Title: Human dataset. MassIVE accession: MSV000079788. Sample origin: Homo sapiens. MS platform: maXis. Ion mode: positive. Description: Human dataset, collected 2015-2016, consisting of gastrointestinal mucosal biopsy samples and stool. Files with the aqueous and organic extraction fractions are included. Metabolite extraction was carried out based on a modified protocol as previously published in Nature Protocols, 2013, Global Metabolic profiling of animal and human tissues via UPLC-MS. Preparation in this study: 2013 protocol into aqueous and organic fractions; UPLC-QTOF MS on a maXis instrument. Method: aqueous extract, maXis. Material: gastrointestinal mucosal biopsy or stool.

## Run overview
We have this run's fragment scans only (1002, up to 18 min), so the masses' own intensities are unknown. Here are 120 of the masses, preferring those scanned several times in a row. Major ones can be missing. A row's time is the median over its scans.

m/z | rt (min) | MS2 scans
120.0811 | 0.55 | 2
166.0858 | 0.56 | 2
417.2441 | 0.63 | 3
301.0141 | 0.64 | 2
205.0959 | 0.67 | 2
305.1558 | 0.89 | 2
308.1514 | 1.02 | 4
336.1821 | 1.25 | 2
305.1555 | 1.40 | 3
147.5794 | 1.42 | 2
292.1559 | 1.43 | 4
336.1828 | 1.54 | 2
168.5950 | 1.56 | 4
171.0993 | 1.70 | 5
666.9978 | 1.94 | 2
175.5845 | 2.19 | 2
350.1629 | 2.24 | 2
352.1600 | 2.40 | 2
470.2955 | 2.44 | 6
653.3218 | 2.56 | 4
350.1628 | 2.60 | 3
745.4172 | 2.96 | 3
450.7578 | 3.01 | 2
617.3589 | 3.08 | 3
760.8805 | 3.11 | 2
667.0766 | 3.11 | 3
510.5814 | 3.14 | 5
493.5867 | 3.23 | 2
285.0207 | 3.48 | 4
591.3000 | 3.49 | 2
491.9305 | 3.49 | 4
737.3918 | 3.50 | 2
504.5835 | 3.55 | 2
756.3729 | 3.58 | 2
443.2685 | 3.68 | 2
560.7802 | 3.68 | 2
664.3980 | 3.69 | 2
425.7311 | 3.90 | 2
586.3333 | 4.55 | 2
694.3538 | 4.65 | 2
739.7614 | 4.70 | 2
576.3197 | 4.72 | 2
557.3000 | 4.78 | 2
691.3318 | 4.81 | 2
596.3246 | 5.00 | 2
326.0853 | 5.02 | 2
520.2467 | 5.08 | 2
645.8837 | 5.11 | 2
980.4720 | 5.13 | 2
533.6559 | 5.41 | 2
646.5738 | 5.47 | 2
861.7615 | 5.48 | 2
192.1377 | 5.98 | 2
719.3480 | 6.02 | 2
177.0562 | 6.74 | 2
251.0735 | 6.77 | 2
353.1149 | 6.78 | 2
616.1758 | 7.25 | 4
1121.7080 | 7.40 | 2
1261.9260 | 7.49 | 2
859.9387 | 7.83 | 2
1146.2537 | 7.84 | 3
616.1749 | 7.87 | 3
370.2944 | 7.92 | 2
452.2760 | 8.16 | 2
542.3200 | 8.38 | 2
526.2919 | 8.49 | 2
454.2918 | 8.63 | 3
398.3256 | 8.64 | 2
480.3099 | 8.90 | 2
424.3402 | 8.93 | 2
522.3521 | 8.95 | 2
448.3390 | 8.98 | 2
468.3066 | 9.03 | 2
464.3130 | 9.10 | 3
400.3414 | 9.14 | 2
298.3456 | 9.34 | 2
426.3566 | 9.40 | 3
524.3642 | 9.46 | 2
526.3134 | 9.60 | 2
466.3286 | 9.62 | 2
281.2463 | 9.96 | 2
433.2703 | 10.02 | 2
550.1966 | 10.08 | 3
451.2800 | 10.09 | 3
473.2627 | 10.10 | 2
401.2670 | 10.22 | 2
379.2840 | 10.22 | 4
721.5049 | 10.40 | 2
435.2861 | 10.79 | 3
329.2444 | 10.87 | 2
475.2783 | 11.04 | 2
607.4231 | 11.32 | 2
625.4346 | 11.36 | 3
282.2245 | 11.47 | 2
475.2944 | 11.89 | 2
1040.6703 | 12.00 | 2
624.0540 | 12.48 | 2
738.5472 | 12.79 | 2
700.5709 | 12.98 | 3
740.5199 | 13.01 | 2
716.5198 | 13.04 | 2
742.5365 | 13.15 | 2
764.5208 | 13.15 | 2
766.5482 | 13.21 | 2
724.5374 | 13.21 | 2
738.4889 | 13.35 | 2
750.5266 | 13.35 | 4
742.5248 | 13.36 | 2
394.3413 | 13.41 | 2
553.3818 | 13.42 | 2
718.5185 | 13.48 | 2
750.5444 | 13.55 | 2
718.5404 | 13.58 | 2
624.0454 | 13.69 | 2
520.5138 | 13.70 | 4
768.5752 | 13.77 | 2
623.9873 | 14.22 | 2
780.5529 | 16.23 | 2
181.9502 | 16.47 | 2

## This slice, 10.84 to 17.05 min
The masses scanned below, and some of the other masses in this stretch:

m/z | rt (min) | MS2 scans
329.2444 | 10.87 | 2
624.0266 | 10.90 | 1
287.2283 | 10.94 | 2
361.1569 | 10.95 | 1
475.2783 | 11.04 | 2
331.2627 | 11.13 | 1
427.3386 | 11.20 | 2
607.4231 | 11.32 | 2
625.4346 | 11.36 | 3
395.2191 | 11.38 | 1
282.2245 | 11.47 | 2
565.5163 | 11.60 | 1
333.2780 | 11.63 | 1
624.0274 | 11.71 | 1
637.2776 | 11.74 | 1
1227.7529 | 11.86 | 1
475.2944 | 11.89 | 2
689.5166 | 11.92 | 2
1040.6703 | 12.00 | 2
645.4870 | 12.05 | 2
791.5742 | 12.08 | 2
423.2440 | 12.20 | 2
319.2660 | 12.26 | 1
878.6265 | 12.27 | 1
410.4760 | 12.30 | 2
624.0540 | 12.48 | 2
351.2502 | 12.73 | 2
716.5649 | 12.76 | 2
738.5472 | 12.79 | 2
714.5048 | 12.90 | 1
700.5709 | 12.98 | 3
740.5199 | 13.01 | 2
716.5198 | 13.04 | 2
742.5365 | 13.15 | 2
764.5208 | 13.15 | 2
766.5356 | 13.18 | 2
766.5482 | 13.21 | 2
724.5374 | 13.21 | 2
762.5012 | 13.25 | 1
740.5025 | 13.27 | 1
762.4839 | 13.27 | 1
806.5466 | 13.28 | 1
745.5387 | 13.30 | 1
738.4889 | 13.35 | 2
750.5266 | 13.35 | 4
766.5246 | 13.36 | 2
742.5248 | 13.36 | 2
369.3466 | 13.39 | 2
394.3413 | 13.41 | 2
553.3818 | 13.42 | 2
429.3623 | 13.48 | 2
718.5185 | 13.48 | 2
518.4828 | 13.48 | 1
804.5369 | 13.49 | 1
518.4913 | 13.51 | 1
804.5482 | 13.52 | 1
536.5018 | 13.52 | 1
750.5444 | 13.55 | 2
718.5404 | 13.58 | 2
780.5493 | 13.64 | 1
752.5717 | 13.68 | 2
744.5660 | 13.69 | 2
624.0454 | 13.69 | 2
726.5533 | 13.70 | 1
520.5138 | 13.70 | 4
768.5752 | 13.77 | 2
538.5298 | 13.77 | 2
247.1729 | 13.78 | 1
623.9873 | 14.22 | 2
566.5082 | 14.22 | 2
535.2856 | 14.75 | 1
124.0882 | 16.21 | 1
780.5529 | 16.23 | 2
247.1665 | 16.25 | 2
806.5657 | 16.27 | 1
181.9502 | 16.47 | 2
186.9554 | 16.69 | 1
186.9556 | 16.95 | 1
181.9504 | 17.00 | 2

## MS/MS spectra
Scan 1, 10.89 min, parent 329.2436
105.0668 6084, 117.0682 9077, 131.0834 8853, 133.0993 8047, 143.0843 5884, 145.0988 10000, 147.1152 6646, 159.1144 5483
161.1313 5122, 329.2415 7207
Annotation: Best formula C20H34O2 as [M+Na]+; not identified further.

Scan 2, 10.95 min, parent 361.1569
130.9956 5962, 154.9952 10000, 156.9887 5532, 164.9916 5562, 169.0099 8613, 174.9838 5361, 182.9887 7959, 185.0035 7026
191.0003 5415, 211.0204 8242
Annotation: Candidate ion formulas, none certain: C13H26N2NaO8+ 0.11. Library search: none.

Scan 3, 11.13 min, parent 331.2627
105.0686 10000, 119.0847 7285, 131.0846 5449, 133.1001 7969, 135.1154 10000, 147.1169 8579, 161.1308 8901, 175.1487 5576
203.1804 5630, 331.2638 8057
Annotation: The ion is C22H35O2+.
Annotated peaks:
m/z 331.2638 C22H35O2+ (precursor)
m/z 203.1804 C15H23+
m/z 175.1487 C13H19+
m/z 161.1308 C12H17+
m/z 147.1169 C11H15+
m/z 135.1154 C10H15+
m/z 133.1001 C10H13+
m/z 131.0846 C10H11+
m/z 119.0847 C9H11+
m/z 105.0686 C8H9+

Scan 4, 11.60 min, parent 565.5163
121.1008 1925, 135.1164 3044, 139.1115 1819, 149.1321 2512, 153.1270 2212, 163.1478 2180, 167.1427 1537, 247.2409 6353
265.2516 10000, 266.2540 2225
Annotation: The ion is C36H69O4+. Class: Fatty Acyls.
Annotated peaks:
m/z 265.2516 C18H33O+
m/z 247.2409 C18H31+
m/z 167.1427 C11H19O+
m/z 163.1478 C12H19+
m/z 153.1270 C10H17O+
m/z 149.1321 C11H17+
m/z 139.1115 C9H15O+
m/z 135.1164 C10H15+
m/z 121.1008 C9H13+

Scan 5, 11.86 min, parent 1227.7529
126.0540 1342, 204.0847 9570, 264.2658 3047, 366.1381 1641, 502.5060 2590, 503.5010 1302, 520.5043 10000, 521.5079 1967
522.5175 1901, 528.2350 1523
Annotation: Best ion formula, uncertain: C60H111N2O23+.
Annotated peaks:
m/z 366.1381 C14H24NO10+
m/z 264.2658 C18H34N+
m/z 204.0847 C8H14NO5+
m/z 126.0540 C6H8NO2+

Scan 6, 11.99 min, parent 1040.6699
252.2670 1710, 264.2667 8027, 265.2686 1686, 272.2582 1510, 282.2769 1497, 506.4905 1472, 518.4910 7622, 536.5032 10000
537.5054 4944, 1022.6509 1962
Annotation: Best ion formula, uncertain: C52H98NO19+.
Annotated peaks:
m/z 1022.6509 C52H96NO18+
m/z 518.4910 C34H64NO2+
m/z 506.4905 C33H64NO2+
m/z 282.2769 C18H36NO+
m/z 272.2582 C16H34NO2+
m/z 264.2667 C18H34N+
m/z 252.2670 C17H34N+

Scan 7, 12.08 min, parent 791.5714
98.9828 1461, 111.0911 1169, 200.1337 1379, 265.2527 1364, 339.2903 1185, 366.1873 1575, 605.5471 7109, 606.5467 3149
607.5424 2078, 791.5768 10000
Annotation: Best ion formula, uncertain: C46H81NO7P+. The selected precursor is its M+1 isotope peak.

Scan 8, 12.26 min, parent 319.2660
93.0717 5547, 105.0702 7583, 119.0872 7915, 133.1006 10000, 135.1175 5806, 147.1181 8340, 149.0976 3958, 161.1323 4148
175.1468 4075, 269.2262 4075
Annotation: A weak lead: FA 20:4 methyl ester, C21H34O2, [M+H]+.
Annotated peaks:
m/z 269.2262 C20H29+
m/z 175.1468 C13H19+
m/z 161.1323 C12H17+
m/z 147.1181 C11H15+
m/z 135.1175 C10H15+
m/z 133.1006 C10H13+
m/z 105.0702 C8H9+

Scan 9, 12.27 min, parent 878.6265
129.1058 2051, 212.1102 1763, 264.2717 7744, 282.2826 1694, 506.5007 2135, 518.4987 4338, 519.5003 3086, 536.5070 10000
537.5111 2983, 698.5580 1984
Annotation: A weak lead: Hex2Cer 34:1;O3, C46H87NO14, [M+H]+. This scan alone may not settle the call.
Annotated peaks:
m/z 698.5580 C40H76NO8+
m/z 536.5070 C34H66NO3+
m/z 212.1102 C7H18NO6+

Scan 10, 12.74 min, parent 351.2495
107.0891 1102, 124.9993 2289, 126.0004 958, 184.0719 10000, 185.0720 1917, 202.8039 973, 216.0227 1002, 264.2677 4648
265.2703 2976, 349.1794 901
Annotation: Formula: undetermined. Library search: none.

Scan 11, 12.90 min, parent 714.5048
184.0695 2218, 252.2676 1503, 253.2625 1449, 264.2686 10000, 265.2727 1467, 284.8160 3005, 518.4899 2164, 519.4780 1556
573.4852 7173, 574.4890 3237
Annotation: Best ion formula, uncertain: C39H73NO8P+. Class: Glycerophospholipids.
Annotated peaks:
m/z 573.4852 C37H65O4+
m/z 519.4780 C34H63O3+
m/z 518.4899 C34H64NO2+
m/z 264.2686 C18H34N+
m/z 252.2676 C17H34N+

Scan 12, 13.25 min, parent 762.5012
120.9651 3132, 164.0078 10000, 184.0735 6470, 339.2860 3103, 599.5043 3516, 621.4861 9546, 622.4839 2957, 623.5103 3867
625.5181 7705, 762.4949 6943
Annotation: Best ion formula, uncertain: C41H74NNaO8P+.
Annotated peaks:
m/z 762.4949 C41H74NNaO8P+ (precursor)
m/z 625.5181 C39H70NaO4+
m/z 164.0078 C2H8NNaO4P+

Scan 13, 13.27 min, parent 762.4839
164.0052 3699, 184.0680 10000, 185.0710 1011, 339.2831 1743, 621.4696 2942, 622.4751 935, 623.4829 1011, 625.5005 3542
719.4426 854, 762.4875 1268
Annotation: Best ion formula, uncertain: C41H74KNO7P+. This ion alone may not settle the call. Some main peaks are unassigned, so the spectrum may be mixed.

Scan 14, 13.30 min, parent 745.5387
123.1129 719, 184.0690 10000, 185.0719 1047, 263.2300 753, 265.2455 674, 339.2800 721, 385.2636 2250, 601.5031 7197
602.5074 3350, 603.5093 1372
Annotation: Best ion formula, uncertain: C41H78O9P+.

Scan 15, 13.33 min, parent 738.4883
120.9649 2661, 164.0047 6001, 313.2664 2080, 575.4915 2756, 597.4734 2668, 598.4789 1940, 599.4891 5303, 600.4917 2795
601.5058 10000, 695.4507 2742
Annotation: Precursor loses C2H8NO4P to 597.4734. Formula: undetermined. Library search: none.

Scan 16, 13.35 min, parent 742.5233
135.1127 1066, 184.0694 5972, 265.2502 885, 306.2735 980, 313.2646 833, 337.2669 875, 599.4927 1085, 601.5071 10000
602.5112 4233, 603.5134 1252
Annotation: Precursor loses C2H8NO4P to 601.5071. Formula: undetermined. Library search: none.

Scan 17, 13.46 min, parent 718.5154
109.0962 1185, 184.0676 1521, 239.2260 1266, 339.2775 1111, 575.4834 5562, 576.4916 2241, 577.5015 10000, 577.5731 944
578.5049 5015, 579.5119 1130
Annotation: Best ion formula, uncertain: C42H73NO6P+.
Annotated peaks:
m/z 579.5119 C40H67O2+
m/z 577.5015 C40H65O2+

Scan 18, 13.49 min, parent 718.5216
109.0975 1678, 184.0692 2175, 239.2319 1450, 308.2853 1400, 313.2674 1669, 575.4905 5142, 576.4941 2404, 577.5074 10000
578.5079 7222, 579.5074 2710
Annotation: Precursor loses C2H8NO4P to 577.5074. Formula: undetermined. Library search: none.

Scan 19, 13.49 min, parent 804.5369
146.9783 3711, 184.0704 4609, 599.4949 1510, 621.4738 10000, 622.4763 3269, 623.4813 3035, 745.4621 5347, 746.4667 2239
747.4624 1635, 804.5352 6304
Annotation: Best ion formula, uncertain: C42H79NO11P+. This scan alone may not settle the call.
Annotated peaks:
m/z 804.5352 C42H79NO11P+ (precursor)
m/z 745.4621 C39H70O11P+

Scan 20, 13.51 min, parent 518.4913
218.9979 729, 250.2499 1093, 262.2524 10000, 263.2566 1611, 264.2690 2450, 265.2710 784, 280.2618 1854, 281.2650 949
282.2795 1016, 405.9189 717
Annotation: Ion C34H64NO2+, likely [M+H-H2O]+ of C34H65NO3; structure open.
Annotated peaks:
m/z 282.2795 C18H36NO+
m/z 280.2618 C18H34NO+
m/z 264.2690 C18H34N+
m/z 262.2524 C18H32N+
m/z 250.2499 C17H32N+

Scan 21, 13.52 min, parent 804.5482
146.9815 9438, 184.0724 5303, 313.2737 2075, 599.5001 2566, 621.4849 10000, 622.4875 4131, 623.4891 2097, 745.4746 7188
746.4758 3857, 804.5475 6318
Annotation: Ion C44H80NNaO8P+, likely [M+Na]+ of C44H80NO8P; structure open.
Annotated peaks:
m/z 804.5475 C44H80NNaO8P+ (precursor)
m/z 746.4758 C40H70NNaO8P+
m/z 745.4746 C41H71NaO8P+
m/z 313.2737 C19H37O3+
m/z 146.9815 C2H5NaO4P+

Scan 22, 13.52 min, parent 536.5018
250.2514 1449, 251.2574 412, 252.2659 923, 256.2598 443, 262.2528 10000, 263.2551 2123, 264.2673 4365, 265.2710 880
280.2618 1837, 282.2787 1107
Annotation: Comes out with scan 20, and together they fit one molecule, C34H65NO3, as [M+H-H2O]+ there and [M+H]+ here. ceramide; Cer 34:2;O2; C34H65NO3; [M+H]+.
Annotated peaks:
m/z 282.2787 C18H36NO+
m/z 280.2618 C18H34NO+
m/z 264.2673 C18H34N+
m/z 262.2528 C18H32N+
m/z 252.2659 C17H34N+
m/z 250.2514 C17H32N+

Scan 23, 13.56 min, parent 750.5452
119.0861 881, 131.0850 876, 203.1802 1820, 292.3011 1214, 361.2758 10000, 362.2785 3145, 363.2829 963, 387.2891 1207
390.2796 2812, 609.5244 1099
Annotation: Ion C43H77NO7P+, likely [M+H]+ of C43H76NO7P; structure open. This scan alone may not settle the call.
Annotated peaks:
m/z 609.5244 C41H69O3+
m/z 387.2891 C25H39O3+
m/z 292.3011 C20H38N+
m/z 203.1802 C15H23+
m/z 131.0850 C10H11+
m/z 119.0861 C9H11+

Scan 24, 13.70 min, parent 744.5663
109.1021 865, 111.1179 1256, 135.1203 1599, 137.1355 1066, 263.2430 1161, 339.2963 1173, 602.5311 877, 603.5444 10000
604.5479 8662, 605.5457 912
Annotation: Precursor loses C2H8NO4P to 603.5444. By mass alone: 111.1179 C8H15+, 109.1021 C8H13+. Formula: undetermined. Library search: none.

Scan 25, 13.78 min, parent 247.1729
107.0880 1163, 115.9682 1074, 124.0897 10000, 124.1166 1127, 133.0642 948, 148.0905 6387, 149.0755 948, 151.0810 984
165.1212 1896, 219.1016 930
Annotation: Possibly a dimer of the ion at 124.0897. By mass alone: 165.1212 C6H17N2O3+. Candidate ion formulas, none certain: C13H27O2S+ 0.12. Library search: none.

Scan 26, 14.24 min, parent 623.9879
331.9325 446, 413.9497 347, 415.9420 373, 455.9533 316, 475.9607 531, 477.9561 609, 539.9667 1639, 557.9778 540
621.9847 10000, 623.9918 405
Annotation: Reads as inorganic or metal-containing ion.

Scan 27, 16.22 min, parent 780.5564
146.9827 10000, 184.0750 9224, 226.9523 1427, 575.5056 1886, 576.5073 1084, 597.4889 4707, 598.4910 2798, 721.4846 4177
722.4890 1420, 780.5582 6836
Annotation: A weak lead: PC 36:5, C44H78NO8P, [M+H]+.
Annotated peaks:
m/z 780.5582 C44H79NO8P+ (precursor)
m/z 721.4846 C41H70O8P+
m/z 575.5056 C37H67O4+
m/z 184.0750 C12H10NO+
m/z 146.9827 C4H4O4P+

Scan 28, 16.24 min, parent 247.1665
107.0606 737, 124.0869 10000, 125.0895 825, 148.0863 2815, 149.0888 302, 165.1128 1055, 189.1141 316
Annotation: Best ion formula, uncertain: C12H19N6+.
Annotated peaks:
m/z 165.1128 C8H13N4+
m/z 148.0863 C8H10N3+
m/z 124.0869 C6H10N3+
m/z 107.0606 C6H7N2+

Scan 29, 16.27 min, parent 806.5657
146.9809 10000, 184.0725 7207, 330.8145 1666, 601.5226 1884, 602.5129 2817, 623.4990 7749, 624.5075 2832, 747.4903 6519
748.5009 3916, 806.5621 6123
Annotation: Best ion formula, uncertain: C46H81NO8P+. Class: Glycerophospholipids.
Annotated peaks:
m/z 806.5621 C46H81NO8P+ (precursor)
m/z 747.4903 C43H72O8P+
m/z 602.5129 C38H68NO4+
m/z 601.5226 C39H69O4+
m/z 184.0725 C5H15NO4P+

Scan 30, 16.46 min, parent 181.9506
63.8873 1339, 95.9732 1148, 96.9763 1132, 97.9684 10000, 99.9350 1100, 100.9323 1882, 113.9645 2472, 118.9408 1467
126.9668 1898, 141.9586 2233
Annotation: Reads as inorganic or metal-containing ion.

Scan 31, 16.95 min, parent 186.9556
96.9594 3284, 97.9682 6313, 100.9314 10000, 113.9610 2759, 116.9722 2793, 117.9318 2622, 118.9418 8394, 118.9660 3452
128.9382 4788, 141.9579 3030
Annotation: Reads as inorganic or metal-containing ion. This scan alone may not settle the call.

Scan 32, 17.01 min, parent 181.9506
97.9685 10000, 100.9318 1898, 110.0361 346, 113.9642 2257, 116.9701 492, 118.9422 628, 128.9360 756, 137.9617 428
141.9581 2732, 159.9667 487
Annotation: Reads as inorganic or metal-containing ion.

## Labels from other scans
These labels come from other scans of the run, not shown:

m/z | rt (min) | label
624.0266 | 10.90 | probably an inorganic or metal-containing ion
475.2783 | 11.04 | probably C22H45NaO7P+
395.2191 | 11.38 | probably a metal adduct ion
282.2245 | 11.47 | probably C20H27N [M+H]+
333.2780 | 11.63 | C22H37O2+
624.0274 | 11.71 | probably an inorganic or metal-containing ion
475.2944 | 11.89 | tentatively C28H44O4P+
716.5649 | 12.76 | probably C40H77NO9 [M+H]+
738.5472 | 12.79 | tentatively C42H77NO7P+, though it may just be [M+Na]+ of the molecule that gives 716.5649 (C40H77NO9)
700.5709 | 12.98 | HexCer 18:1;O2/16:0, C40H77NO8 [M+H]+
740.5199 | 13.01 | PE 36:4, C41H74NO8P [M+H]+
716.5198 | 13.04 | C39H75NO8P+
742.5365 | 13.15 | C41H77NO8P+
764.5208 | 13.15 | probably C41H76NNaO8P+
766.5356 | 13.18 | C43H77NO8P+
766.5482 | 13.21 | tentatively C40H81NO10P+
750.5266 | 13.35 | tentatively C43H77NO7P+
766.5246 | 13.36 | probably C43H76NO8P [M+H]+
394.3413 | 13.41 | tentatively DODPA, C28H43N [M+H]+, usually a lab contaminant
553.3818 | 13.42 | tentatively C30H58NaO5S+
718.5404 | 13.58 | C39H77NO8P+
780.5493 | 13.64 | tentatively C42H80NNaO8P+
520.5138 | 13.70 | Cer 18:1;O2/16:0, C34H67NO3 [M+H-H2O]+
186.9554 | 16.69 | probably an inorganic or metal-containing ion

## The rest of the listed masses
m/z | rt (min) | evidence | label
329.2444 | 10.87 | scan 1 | probably C20H34O2 [M+Na]+
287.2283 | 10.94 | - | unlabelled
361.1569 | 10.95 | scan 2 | unlabelled
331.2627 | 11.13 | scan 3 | C22H35O2+
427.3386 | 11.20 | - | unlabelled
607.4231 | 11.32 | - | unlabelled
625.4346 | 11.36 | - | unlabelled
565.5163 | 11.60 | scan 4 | C36H69O4+
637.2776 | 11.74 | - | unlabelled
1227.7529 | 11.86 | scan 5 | tentatively C60H111N2O23+
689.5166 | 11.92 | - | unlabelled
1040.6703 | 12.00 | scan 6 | tentatively C52H98NO19+
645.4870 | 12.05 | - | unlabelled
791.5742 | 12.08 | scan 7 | perhaps an isotope peak of C46H81NO7P+
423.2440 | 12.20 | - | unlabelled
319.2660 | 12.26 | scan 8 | tentatively FA 20:4 methyl ester, C21H34O2 [M+H]+
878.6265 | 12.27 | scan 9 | tentatively Hex2Cer 34:1;O3, C46H87NO14 [M+H]+
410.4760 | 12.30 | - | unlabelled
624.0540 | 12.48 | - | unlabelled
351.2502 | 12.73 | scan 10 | unlabelled
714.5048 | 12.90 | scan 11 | tentatively C39H73NO8P+
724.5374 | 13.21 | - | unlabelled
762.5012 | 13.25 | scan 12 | tentatively C41H74NNaO8P+
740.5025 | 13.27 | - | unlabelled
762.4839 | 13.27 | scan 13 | tentatively C41H74KNO7P+ (the spectrum may be mixed)
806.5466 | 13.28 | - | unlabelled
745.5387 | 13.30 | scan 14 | tentatively C41H78O9P+
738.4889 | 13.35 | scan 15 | unlabelled
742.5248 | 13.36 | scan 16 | unlabelled
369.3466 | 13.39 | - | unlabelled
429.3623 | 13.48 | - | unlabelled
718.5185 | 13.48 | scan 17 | tentatively C42H73NO6P+
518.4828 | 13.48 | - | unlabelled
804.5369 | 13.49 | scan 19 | tentatively C42H79NO11P+
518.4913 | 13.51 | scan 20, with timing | probably [M+H-H2O]+ of the molecule that gives 536.5018 (Cer 34:2;O2)
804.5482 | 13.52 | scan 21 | probably C44H80NO8P [M+Na]+
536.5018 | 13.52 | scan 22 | Cer 34:2;O2, C34H65NO3 [M+H]+
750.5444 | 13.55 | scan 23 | probably C43H76NO7P [M+H]+
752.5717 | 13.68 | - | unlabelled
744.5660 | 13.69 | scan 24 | unlabelled
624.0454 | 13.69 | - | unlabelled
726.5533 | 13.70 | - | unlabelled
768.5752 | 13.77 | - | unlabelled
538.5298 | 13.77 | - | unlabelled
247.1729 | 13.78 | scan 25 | unlabelled
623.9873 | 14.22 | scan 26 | probably an inorganic or metal-containing ion
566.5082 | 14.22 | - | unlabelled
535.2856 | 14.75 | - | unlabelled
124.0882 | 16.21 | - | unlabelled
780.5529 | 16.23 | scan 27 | tentatively PC 36:5, C44H78NO8P [M+H]+
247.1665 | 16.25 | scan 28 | tentatively C12H19N6+
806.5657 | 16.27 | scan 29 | tentatively C46H81NO8P+
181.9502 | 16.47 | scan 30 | probably an inorganic or metal-containing ion
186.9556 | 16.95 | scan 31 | probably an inorganic or metal-containing ion
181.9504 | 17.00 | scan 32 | probably an inorganic or metal-containing ion

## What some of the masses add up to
- At 13.52 min, 2 masses probably come from one molecule, Cer 34:2;O2 (C34H65NO3): 536.5018 [M+H]+ and 518.4913 [M+H-H2O]+.